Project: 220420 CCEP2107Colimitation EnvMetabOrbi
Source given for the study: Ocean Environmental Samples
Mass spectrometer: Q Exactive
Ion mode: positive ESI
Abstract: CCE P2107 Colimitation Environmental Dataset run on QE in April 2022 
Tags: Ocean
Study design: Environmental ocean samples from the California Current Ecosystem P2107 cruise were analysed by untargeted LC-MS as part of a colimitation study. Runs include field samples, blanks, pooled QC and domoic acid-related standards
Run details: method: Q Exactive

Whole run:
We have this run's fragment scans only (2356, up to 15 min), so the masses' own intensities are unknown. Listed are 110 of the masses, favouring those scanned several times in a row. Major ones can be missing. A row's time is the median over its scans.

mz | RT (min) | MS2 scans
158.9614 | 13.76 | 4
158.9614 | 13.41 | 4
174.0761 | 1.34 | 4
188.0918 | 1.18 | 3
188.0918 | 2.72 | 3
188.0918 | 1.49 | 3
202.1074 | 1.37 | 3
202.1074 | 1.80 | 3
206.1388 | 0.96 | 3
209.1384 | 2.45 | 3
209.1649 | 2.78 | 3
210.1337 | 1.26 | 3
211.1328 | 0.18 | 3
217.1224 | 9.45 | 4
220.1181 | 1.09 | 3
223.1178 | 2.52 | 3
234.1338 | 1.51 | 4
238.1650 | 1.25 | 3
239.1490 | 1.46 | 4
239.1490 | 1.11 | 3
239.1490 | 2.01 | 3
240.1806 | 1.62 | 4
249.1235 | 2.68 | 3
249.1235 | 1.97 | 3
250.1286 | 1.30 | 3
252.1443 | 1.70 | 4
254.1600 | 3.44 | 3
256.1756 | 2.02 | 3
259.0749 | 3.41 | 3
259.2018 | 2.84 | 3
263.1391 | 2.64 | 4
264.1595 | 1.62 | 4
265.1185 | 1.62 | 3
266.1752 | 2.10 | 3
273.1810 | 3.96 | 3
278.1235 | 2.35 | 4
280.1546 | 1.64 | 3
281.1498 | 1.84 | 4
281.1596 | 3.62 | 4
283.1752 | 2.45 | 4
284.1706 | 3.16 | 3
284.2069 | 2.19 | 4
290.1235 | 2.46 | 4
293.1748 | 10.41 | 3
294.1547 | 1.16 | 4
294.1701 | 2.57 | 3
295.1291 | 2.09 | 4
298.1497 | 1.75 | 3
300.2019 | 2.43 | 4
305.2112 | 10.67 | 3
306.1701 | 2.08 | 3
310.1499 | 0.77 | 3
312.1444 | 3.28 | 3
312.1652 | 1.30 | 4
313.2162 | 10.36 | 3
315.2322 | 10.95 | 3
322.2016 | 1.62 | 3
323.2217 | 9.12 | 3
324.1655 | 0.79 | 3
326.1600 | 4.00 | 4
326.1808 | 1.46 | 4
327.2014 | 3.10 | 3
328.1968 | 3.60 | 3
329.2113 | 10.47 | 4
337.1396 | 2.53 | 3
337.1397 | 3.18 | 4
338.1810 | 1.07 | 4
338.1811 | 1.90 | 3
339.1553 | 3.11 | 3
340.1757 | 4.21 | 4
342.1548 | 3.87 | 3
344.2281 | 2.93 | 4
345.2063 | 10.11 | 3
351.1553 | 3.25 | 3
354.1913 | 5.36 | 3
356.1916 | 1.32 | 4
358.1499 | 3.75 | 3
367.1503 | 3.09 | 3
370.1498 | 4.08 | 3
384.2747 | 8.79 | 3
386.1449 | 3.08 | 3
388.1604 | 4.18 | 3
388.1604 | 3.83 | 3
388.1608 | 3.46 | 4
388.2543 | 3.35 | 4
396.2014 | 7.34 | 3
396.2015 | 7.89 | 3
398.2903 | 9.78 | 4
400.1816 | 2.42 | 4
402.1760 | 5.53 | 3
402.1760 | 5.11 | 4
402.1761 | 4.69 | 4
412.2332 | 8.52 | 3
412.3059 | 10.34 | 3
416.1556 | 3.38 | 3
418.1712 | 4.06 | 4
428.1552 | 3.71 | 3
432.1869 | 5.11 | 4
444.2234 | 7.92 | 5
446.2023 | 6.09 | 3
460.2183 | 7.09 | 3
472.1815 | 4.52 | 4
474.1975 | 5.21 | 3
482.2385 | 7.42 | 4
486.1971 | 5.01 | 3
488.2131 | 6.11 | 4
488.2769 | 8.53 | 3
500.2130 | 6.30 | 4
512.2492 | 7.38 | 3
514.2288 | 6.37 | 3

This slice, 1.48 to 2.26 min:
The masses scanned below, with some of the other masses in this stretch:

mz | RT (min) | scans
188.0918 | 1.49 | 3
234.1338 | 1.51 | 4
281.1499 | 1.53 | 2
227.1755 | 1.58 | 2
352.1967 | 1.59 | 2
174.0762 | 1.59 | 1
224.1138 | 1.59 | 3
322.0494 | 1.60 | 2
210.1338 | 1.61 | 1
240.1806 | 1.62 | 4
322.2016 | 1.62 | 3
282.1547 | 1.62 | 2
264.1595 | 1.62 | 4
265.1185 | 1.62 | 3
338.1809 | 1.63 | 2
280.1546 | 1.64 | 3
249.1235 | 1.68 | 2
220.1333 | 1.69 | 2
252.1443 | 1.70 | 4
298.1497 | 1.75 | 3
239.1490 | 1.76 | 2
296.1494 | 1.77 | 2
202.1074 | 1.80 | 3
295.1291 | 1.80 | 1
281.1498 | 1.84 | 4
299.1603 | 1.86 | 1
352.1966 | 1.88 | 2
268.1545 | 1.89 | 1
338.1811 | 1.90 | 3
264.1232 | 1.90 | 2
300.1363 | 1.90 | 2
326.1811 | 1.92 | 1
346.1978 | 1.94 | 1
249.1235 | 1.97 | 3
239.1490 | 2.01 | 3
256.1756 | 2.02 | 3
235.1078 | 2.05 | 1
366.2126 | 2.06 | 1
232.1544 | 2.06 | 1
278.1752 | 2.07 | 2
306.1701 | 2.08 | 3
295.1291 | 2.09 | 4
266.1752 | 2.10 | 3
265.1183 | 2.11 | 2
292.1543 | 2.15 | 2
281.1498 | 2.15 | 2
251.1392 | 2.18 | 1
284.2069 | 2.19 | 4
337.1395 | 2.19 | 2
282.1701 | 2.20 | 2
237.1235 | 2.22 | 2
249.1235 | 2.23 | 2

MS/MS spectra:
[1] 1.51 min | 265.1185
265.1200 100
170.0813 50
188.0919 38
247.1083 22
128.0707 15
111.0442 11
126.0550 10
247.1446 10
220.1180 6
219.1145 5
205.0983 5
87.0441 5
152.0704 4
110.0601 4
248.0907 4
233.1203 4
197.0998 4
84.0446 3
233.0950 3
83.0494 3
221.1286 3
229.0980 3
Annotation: The ion is C13H17N2O4+. Estimated probability 0.99.
Peak formulas, by exact mass: 265.1200 C13H17N2O4+ (precursor); 247.1083 C13H15N2O3+ (loss of H2O); 229.0980 C13H13N2O2+ (loss of 2 H2O); 221.1286 C12H17N2O2+ (loss of CO2); 205.0983 C11H13N2O2+ (loss of C2H4O2); 188.0919 C8H14NO4+ (loss of C5H3N); 170.0813 C8H12NO3+ (loss of C5H5NO); 152.0704 C8H10NO2+; 128.0707 C6H10NO2+; 126.0550 C6H8NO2+; 111.0442 C6H7O2+; 110.0601 C6H8NO+; 87.0441 C4H7O2+; 84.0446 C4H6NO+; 83.0494 C5H7O+

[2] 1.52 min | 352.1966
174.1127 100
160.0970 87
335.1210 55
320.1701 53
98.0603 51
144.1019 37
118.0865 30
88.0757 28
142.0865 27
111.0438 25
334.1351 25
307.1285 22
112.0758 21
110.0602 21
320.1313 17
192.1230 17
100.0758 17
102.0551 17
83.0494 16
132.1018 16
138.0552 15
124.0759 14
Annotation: Ion C15H30NO8+, likely [M+H]+ of C15H29NO8; structure open. Estimated probability 0.93. Class: Organooxygen compounds.
Peak formulas, by exact mass: 320.1701 C14H26NO7+ (loss of CH4O); 192.1230 C8H18NO4+; 174.1127 C8H16NO3+; 160.0970 C7H14NO3+; 144.1019 C7H14NO2+; 142.0865 C7H12NO2+; 138.0552 C7H8NO2+; 132.1018 C6H14NO2+; 124.0759 C7H10NO+; 118.0865 C5H12NO2+; 112.0758 C6H10NO+; 111.0438 C6H7O2+; 110.0602 C6H8NO+; 102.0551 C4H8NO2+; 100.0758 C5H10NO+; 98.0603 C5H8NO+; 88.0757 C4H10NO+; 83.0494 C5H7O+

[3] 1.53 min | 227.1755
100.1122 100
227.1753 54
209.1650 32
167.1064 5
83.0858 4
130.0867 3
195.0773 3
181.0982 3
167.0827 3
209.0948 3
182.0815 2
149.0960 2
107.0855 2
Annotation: The ion is C12H23N2O2+. Estimated probability 1.00.
Peak formulas, by exact mass: 227.1753 C12H23N2O2+ (precursor); 209.1650 C12H21N2O+ (loss of H2O); 167.1064 C10H15O2+ (loss of C2H8N2); 100.1122 C6H14N+; 83.0858 C6H11+

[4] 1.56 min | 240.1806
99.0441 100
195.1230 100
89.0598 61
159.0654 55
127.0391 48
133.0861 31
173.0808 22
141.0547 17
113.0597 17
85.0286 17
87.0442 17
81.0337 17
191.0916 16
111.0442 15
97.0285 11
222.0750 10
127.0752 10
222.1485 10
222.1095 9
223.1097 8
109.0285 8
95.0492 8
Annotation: Ion C10H26NO5+, likely [M+NH4]+ of C10H22O5; structure open. Estimated probability 0.91.
Peak formulas, by exact mass: 195.1230 C8H19O5+ (loss of C2H7N); 127.0752 C7H11O2+; 113.0597 C6H9O2+; 111.0442 C6H7O2+; 99.0441 C5H7O2+; 97.0285 C5H5O2+; 95.0492 C6H7O+; 89.0598 C4H9O2+; 87.0442 C4H7O2+; 85.0286 C4H5O2+; 81.0337 C5H5O+

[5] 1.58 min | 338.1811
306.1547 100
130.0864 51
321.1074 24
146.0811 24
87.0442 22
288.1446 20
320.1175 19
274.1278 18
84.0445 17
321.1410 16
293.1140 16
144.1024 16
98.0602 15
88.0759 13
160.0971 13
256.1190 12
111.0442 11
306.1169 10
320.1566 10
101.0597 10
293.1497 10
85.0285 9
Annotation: Ion C14H28NO8+, likely [M+H]+ of C14H27NO8; structure open. Estimated probability 0.93. Class: Organooxygen compounds.
Peak formulas, by exact mass: 306.1547 C13H24NO7+ (loss of CH4O); 288.1446 C13H22NO6+; 274.1278 C12H20NO6+; 256.1190 C12H18NO5+; 160.0971 C7H14NO3+; 146.0811 C6H12NO3+; 144.1024 C7H14NO2+; 130.0864 C6H12NO2+; 111.0442 C6H7O2+; 101.0597 C5H9O2+; 98.0602 C5H8NO+; 88.0759 C4H10NO+; 87.0442 C4H7O2+; 85.0285 C4H5O2+; 84.0445 C4H6NO+

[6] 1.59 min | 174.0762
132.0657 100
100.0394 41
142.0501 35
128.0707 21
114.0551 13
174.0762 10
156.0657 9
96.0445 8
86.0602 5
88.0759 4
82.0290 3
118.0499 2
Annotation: Ion C7H12NO4+, likely [M+H]+ of C7H11NO4; structure open. Estimated probability 0.90.
Peak formulas, by exact mass: 174.0762 C7H12NO4+ (precursor); 156.0657 C7H10NO3+ (loss of H2O); 142.0501 C6H8NO3+ (loss of CH4O); 132.0657 C5H10NO3+ (loss of C2H2O); 128.0707 C6H10NO2+ (loss of CH2O2); 114.0551 C5H8NO2+ (loss of C2H4O2); 100.0394 C4H6NO2+ (loss of C3H6O2); 96.0445 C5H6NO+ (loss of C2H6O3); 86.0602 C4H8NO+ (loss of C3H4O3)

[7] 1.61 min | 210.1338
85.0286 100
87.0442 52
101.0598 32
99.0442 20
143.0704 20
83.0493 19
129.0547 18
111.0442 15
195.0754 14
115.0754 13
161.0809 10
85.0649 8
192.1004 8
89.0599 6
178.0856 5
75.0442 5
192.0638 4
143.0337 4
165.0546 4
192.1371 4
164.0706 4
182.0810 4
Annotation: Ion C8H20NO5+, likely [M+NH4]+ of C8H16O5; structure open. Estimated probability 0.99. Class: Organooxygen compounds.
Peak formulas, by exact mass: 161.0809 C7H13O4+; 143.0704 C7H11O3+; 129.0547 C6H9O3+; 115.0754 C6H11O2+; 111.0442 C6H7O2+; 101.0598 C5H9O2+; 99.0442 C5H7O2+; 89.0599 C4H9O2+; 87.0442 C4H7O2+; 85.0649 C5H9O+; 85.0286 C4H5O2+; 83.0493 C5H7O+; 75.0442 C3H7O2+

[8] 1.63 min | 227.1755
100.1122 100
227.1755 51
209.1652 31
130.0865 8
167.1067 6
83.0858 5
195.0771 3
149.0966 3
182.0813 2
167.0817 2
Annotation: The ion is C12H23N2O2+. Estimated probability 1.00.
Peak formulas, by exact mass: 227.1755 C12H23N2O2+ (precursor); 209.1652 C12H21N2O+ (loss of H2O); 167.1067 C10H15O2+ (loss of C2H8N2); 130.0865 C6H12NO2+ (loss of C6H11N); 100.1122 C6H14N+; 83.0858 C6H11+

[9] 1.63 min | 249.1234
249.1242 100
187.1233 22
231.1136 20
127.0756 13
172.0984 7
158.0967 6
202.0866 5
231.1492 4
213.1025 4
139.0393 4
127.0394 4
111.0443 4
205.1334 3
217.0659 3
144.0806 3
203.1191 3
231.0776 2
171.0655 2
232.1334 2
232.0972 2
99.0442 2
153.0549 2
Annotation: Ion C13H17N2O3+, likely [M+H]+ of C13H16N2O3; structure open. Estimated probability 0.82.
Peak formulas, by exact mass: 249.1242 C13H17N2O3+ (precursor); 232.0972 C13H14NO3+ (loss of NH3); 231.1136 C13H15N2O2+ (loss of H2O); 213.1025 C13H13N2O+ (loss of 2 H2O); 205.1334 C12H17N2O+ (loss of CO2); 202.0866 C12H12NO2+ (loss of CH5NO); 187.1233 C12H15N2+ (loss of CH2O3); 158.0967 C11H12N+ (loss of C2H5NO3); 153.0549 C8H9O3+ (loss of C5H8N2); 144.0806 C10H10N+; 139.0393 C7H7O3+; 127.0756 C7H11O2+; 127.0394 C6H7O3+; 111.0443 C6H7O2+; 99.0442 C5H7O2+

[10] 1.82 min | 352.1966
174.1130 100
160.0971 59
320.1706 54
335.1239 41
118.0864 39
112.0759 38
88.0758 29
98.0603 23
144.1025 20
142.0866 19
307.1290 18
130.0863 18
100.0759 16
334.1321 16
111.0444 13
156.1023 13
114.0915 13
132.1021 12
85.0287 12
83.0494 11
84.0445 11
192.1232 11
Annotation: Ion C15H30NO8+, likely [M+H]+ of C15H29NO8; structure open. Estimated probability 0.82.
Peak formulas, by exact mass: 320.1706 C14H26NO7+ (loss of CH4O); 192.1232 C8H18NO4+; 174.1130 C8H16NO3+; 160.0971 C7H14NO3+; 156.1023 C8H14NO2+; 144.1025 C7H14NO2+; 142.0866 C7H12NO2+; 132.1021 C6H14NO2+; 130.0863 C6H12NO2+; 118.0864 C5H12NO2+; 114.0915 C6H12NO+; 112.0759 C6H10NO+; 111.0444 C6H7O2+; 100.0759 C5H10NO+; 98.0603 C5H8NO+; 88.0758 C4H10NO+; 85.0287 C4H5O2+; 84.0445 C4H6NO+; 83.0494 C5H7O+

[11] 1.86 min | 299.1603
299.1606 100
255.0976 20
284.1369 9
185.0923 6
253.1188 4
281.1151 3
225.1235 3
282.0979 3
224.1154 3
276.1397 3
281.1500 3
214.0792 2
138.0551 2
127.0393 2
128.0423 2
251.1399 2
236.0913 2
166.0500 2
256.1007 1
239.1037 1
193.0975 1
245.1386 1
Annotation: Ion C14H23N2O5+, likely [M+H]+ of C14H22N2O5; structure open. Estimated probability 0.94.
Peak formulas, by exact mass: 299.1606 C14H23N2O5+ (precursor); 284.1369 C13H20N2O5+•; 281.1500 C14H21N2O4+ (loss of H2O); 255.0976 C11H15N2O5+ (loss of C3H8); 253.1188 C12H17N2O4+ (loss of C2H6O); 251.1399 C13H19N2O3+ (loss of CH4O2); 245.1386 C12H21O5+ (loss of C2H2N2); 239.1037 C11H15N2O4+ (loss of C3H8O); 236.0913 C12H14NO4+; 225.1235 C11H17N2O3+ (loss of C3H6O2); 224.1154 C11H16N2O3+•; 193.0975 C10H13N2O2+; 185.0923 C8H13N2O3+; 166.0500 C8H8NO3+; 138.0551 C7H8NO2+; 127.0393 C6H7O3+

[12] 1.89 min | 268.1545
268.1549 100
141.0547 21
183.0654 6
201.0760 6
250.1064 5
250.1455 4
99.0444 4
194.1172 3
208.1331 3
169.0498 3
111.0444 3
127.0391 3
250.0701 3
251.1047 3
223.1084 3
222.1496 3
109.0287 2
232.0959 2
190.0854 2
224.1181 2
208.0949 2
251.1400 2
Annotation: The ion is C14H22NO4+. Estimated probability 0.99.
Peak formulas, by exact mass: 268.1549 C14H22NO4+ (precursor); 222.1496 C13H20NO2+ (loss of CH2O2); 208.1331 C12H18NO2+ (loss of C2H4O2); 194.1172 C11H16NO2+ (loss of C3H6O2); 190.0854 C11H12NO2+; 183.0654 C9H11O4+ (loss of C5H11N); 169.0498 C8H9O4+ (loss of C6H13N); 141.0547 C7H9O3+; 127.0391 C6H7O3+; 111.0444 C6H7O2+; 109.0287 C6H5O2+; 99.0444 C5H7O2+

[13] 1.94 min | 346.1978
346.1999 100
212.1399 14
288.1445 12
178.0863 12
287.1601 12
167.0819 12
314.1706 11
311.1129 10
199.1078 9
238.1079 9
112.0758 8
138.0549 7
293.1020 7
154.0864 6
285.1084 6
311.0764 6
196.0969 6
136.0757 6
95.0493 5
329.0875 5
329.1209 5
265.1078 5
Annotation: Losses from the precursor: CH4O to 314.1706. Candidate ion formulas, none certain: C15H28N3O6+ 0.65. The first would be C15H27N3O6 as [M+H]+. Under C15H28N3O6+: fragment formulas: 314.1706 C14H24N3O5+, 288.1445 C13H22NO6+, 287.1601 C13H23N2O5+, 238.1079 C12H16NO4+, 212.1399 C10H18N3O2+, 199.1078 C9H15N2O3+, 196.0969 C10H14NO3+, 178.0863 C10H12NO2+, 167.0819 C8H11N2O2+, 154.0864 C8H12NO2+, 138.0549 C7H8NO2+, 136.0757 C8H10NO+, 112.0758 C6H10NO+, 95.0493 C6H7O+.

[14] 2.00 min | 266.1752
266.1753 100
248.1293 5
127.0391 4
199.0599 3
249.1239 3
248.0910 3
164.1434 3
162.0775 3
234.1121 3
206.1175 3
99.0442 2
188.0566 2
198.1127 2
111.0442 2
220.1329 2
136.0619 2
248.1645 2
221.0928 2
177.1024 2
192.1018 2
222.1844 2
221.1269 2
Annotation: Ion formula probably C15H24NO3+.

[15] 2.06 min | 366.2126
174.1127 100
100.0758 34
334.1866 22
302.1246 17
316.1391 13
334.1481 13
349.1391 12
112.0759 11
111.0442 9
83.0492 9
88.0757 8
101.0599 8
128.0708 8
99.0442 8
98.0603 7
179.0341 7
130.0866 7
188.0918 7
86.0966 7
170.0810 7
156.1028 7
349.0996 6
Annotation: Ion C16H32NO8+, likely [M+H]+ of C16H31NO8; structure open. Estimated probability 0.87.
Peak formulas, by exact mass: 334.1866 C15H28NO7+ (loss of CH4O); 188.0918 C8H14NO4+; 179.0341 C9H7O4+; 174.1127 C8H16NO3+; 170.0810 C8H12NO3+; 156.1028 C8H14NO2+; 130.0866 C6H12NO2+; 128.0708 C6H10NO2+; 112.0759 C6H10NO+; 111.0442 C6H7O2+; 101.0599 C5H9O2+; 100.0758 C5H10NO+; 99.0442 C5H7O2+; 98.0603 C5H8NO+; 88.0757 C4H10NO+; 86.0966 C5H12N+; 83.0492 C5H7O+

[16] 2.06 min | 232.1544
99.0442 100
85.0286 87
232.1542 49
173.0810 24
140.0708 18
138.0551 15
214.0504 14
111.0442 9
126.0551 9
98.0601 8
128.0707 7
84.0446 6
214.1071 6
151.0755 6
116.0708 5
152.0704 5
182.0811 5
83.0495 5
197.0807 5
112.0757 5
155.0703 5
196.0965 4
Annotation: The ion is C11H22NO4+. A better scan would help confirm this. Estimated probability 0.98.
Peak formulas, by exact mass: 232.1542 C11H22NO4+ (precursor); 173.0810 C8H13O4+ (loss of C3H9N); 155.0703 C8H11O3+; 152.0704 C8H10NO2+; 151.0755 C9H11O2+; 128.0707 C6H10NO2+; 126.0551 C6H8NO2+; 116.0708 C5H10NO2+; 112.0757 C6H10NO+; 111.0442 C6H7O2+; 99.0442 C5H7O2+; 98.0601 C5H8NO+; 85.0286 C4H5O2+; 84.0446 C4H6NO+; 83.0495 C5H7O+

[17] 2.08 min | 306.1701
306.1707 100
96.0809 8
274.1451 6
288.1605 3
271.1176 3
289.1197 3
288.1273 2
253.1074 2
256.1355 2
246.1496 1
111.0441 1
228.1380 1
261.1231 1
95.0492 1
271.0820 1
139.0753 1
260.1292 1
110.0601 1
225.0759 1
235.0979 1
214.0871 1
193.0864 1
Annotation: Ion C17H24NO4+, likely [M+H]+ of C17H23NO4; structure open. Estimated probability 0.88.
Structure candidates for C17H23NO4 [M+H]+, most likely first: COC1CC=C2CCN3CCCC4(O)COC(=O)C=C4C23C1, p=18%; not listed, p=82%
Peak formulas, by exact mass: 306.1707 C17H24NO4+ (precursor); 288.1605 C17H22NO3+ (loss of H2O); 260.1292 C15H18NO3+ (loss of C2H6O); 246.1496 C15H20NO2+ (loss of C2H4O2); 228.1380 C15H18NO+ (loss of C2H6O3); 193.0864 C11H13O3+; 139.0753 C8H11O2+; 111.0441 C6H7O2+; 110.0601 C6H8NO+; 96.0809 C6H10N+; 95.0492 C6H7O+

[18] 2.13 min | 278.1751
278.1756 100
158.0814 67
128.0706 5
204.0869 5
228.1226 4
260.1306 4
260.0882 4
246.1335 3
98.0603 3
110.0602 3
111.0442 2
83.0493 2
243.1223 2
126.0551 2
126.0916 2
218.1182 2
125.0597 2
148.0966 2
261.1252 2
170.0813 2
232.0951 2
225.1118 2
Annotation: The ion is C16H24NO3+. Estimated probability 0.98.
Peak formulas, by exact mass: 278.1756 C16H24NO3+ (precursor); 158.0814 C7H12NO3+; 128.0706 C6H10NO2+

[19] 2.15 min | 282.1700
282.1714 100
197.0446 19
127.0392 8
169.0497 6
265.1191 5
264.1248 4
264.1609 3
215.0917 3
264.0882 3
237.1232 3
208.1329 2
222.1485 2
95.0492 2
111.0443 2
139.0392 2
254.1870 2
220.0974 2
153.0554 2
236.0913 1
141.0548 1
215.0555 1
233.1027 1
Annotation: Ion C15H24NO4+, likely [M+H]+ of C15H23NO4; structure open.

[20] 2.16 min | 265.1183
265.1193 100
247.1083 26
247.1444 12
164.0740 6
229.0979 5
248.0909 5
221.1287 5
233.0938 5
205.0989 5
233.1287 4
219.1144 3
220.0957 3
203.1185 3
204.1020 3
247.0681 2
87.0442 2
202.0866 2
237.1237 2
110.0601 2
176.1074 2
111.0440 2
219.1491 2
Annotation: Ion formula probably C13H17N2O4+.

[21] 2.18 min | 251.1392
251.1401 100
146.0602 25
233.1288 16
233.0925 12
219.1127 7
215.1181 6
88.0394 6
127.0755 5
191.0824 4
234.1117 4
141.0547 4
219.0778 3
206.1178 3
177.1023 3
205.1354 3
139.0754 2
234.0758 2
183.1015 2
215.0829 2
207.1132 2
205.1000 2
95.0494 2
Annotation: The ion is C13H19N2O3+. Estimated probability 1.00.
Peak formulas, by exact mass: 251.1401 C13H19N2O3+ (precursor); 234.1117 C13H16NO3+ (loss of NH3); 233.1288 C13H17N2O2+ (loss of H2O); 219.1127 C12H15N2O2+ (loss of CH4O); 215.1181 C13H15N2O+ (loss of 2 H2O); 207.1132 C11H15N2O2+ (loss of C2H4O); 206.1178 C12H16NO2+ (loss of CH3NO); 191.0824 C10H11N2O2+ (loss of C3H8O); 183.1015 C10H15O3+ (loss of C3H4N2); 177.1023 C10H13N2O+ (loss of C3H6O2); 146.0602 C9H8NO+; 141.0547 C7H9O3+; 139.0754 C8H11O2+; 127.0755 C7H11O2+; 95.0494 C6H7O+; 88.0394 C3H6NO2+

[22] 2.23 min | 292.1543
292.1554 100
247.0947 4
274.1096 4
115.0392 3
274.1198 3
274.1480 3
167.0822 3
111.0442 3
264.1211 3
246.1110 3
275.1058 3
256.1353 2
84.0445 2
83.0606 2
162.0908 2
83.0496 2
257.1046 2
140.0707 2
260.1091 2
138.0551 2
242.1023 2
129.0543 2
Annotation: Ion formula probably C16H22NO4+. Estimated probability 0.52.
Peak formulas, by exact mass: 292.1554 C16H22NO4+ (precursor); 274.1198 C16H18O4+•; 162.0908 C10H12NO+; 140.0707 C7H10NO2+; 138.0551 C7H8NO2+; 129.0543 C6H9O3+; 115.0392 C5H7O3+; 111.0442 C6H7O2+; 84.0445 C4H6NO+; 83.0496 C5H7O+

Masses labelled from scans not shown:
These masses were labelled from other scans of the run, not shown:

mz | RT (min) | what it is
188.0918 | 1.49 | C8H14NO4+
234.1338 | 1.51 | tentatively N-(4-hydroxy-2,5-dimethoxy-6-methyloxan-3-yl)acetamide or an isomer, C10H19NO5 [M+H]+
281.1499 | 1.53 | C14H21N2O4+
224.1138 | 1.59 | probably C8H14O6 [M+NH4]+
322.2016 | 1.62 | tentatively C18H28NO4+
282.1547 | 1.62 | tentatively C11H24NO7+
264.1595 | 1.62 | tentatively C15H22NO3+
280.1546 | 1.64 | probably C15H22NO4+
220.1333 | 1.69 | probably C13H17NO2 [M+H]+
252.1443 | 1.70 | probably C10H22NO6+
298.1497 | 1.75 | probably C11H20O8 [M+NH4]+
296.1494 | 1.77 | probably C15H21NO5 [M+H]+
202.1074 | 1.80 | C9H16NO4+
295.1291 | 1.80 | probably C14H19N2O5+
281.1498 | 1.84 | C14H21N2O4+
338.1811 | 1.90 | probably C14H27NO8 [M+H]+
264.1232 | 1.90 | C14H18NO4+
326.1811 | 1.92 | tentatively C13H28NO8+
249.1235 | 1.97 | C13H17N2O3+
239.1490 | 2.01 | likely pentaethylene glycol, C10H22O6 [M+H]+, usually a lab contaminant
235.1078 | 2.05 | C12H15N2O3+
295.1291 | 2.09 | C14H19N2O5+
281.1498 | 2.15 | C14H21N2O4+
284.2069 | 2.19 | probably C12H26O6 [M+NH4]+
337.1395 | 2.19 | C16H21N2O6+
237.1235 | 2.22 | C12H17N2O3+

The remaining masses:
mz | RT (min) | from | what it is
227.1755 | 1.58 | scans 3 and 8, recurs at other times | C12H23N2O2+ (perhaps background, or a peak's tail)
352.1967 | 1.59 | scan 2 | probably C15H29NO8 [M+H]+
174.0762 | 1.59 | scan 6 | probably C7H11NO4 [M+H]+
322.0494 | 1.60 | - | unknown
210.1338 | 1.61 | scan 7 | probably C8H16O5 [M+NH4]+
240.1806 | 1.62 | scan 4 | probably C10H22O5 [M+NH4]+
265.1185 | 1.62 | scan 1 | C13H17N2O4+
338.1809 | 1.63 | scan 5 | probably C14H27NO8 [M+H]+
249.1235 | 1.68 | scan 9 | probably C13H16N2O3 [M+H]+
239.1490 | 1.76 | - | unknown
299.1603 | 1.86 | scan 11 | probably C14H22N2O5 [M+H]+
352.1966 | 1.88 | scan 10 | probably C15H29NO8 [M+H]+
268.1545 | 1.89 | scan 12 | C14H22NO4+
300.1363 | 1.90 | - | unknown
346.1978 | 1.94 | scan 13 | unknown
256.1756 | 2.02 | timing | probably [M+NH4]+ of the molecule that gives 239.1490 (likely pentaethylene glycol), usually a lab contaminant
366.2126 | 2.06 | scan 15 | probably C16H31NO8 [M+H]+
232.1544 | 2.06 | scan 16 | probably C11H22NO4+
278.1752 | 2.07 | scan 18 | C16H24NO3+
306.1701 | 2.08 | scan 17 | probably C17H23NO4 [M+H]+
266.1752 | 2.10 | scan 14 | tentatively C15H24NO3+
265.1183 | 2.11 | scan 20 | tentatively C13H17N2O4+
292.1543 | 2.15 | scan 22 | tentatively C16H22NO4+
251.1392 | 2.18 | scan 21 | C13H19N2O3+
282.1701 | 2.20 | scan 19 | probably C15H23NO4 [M+H]+
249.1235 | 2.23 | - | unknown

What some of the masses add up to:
- At 2.01 min, 2 masses probably come from one molecule, likely pentaethylene glycol (C10H22O6), usually a lab contaminant: 239.1490 [M+H]+ and 256.1756 [M+NH4]+.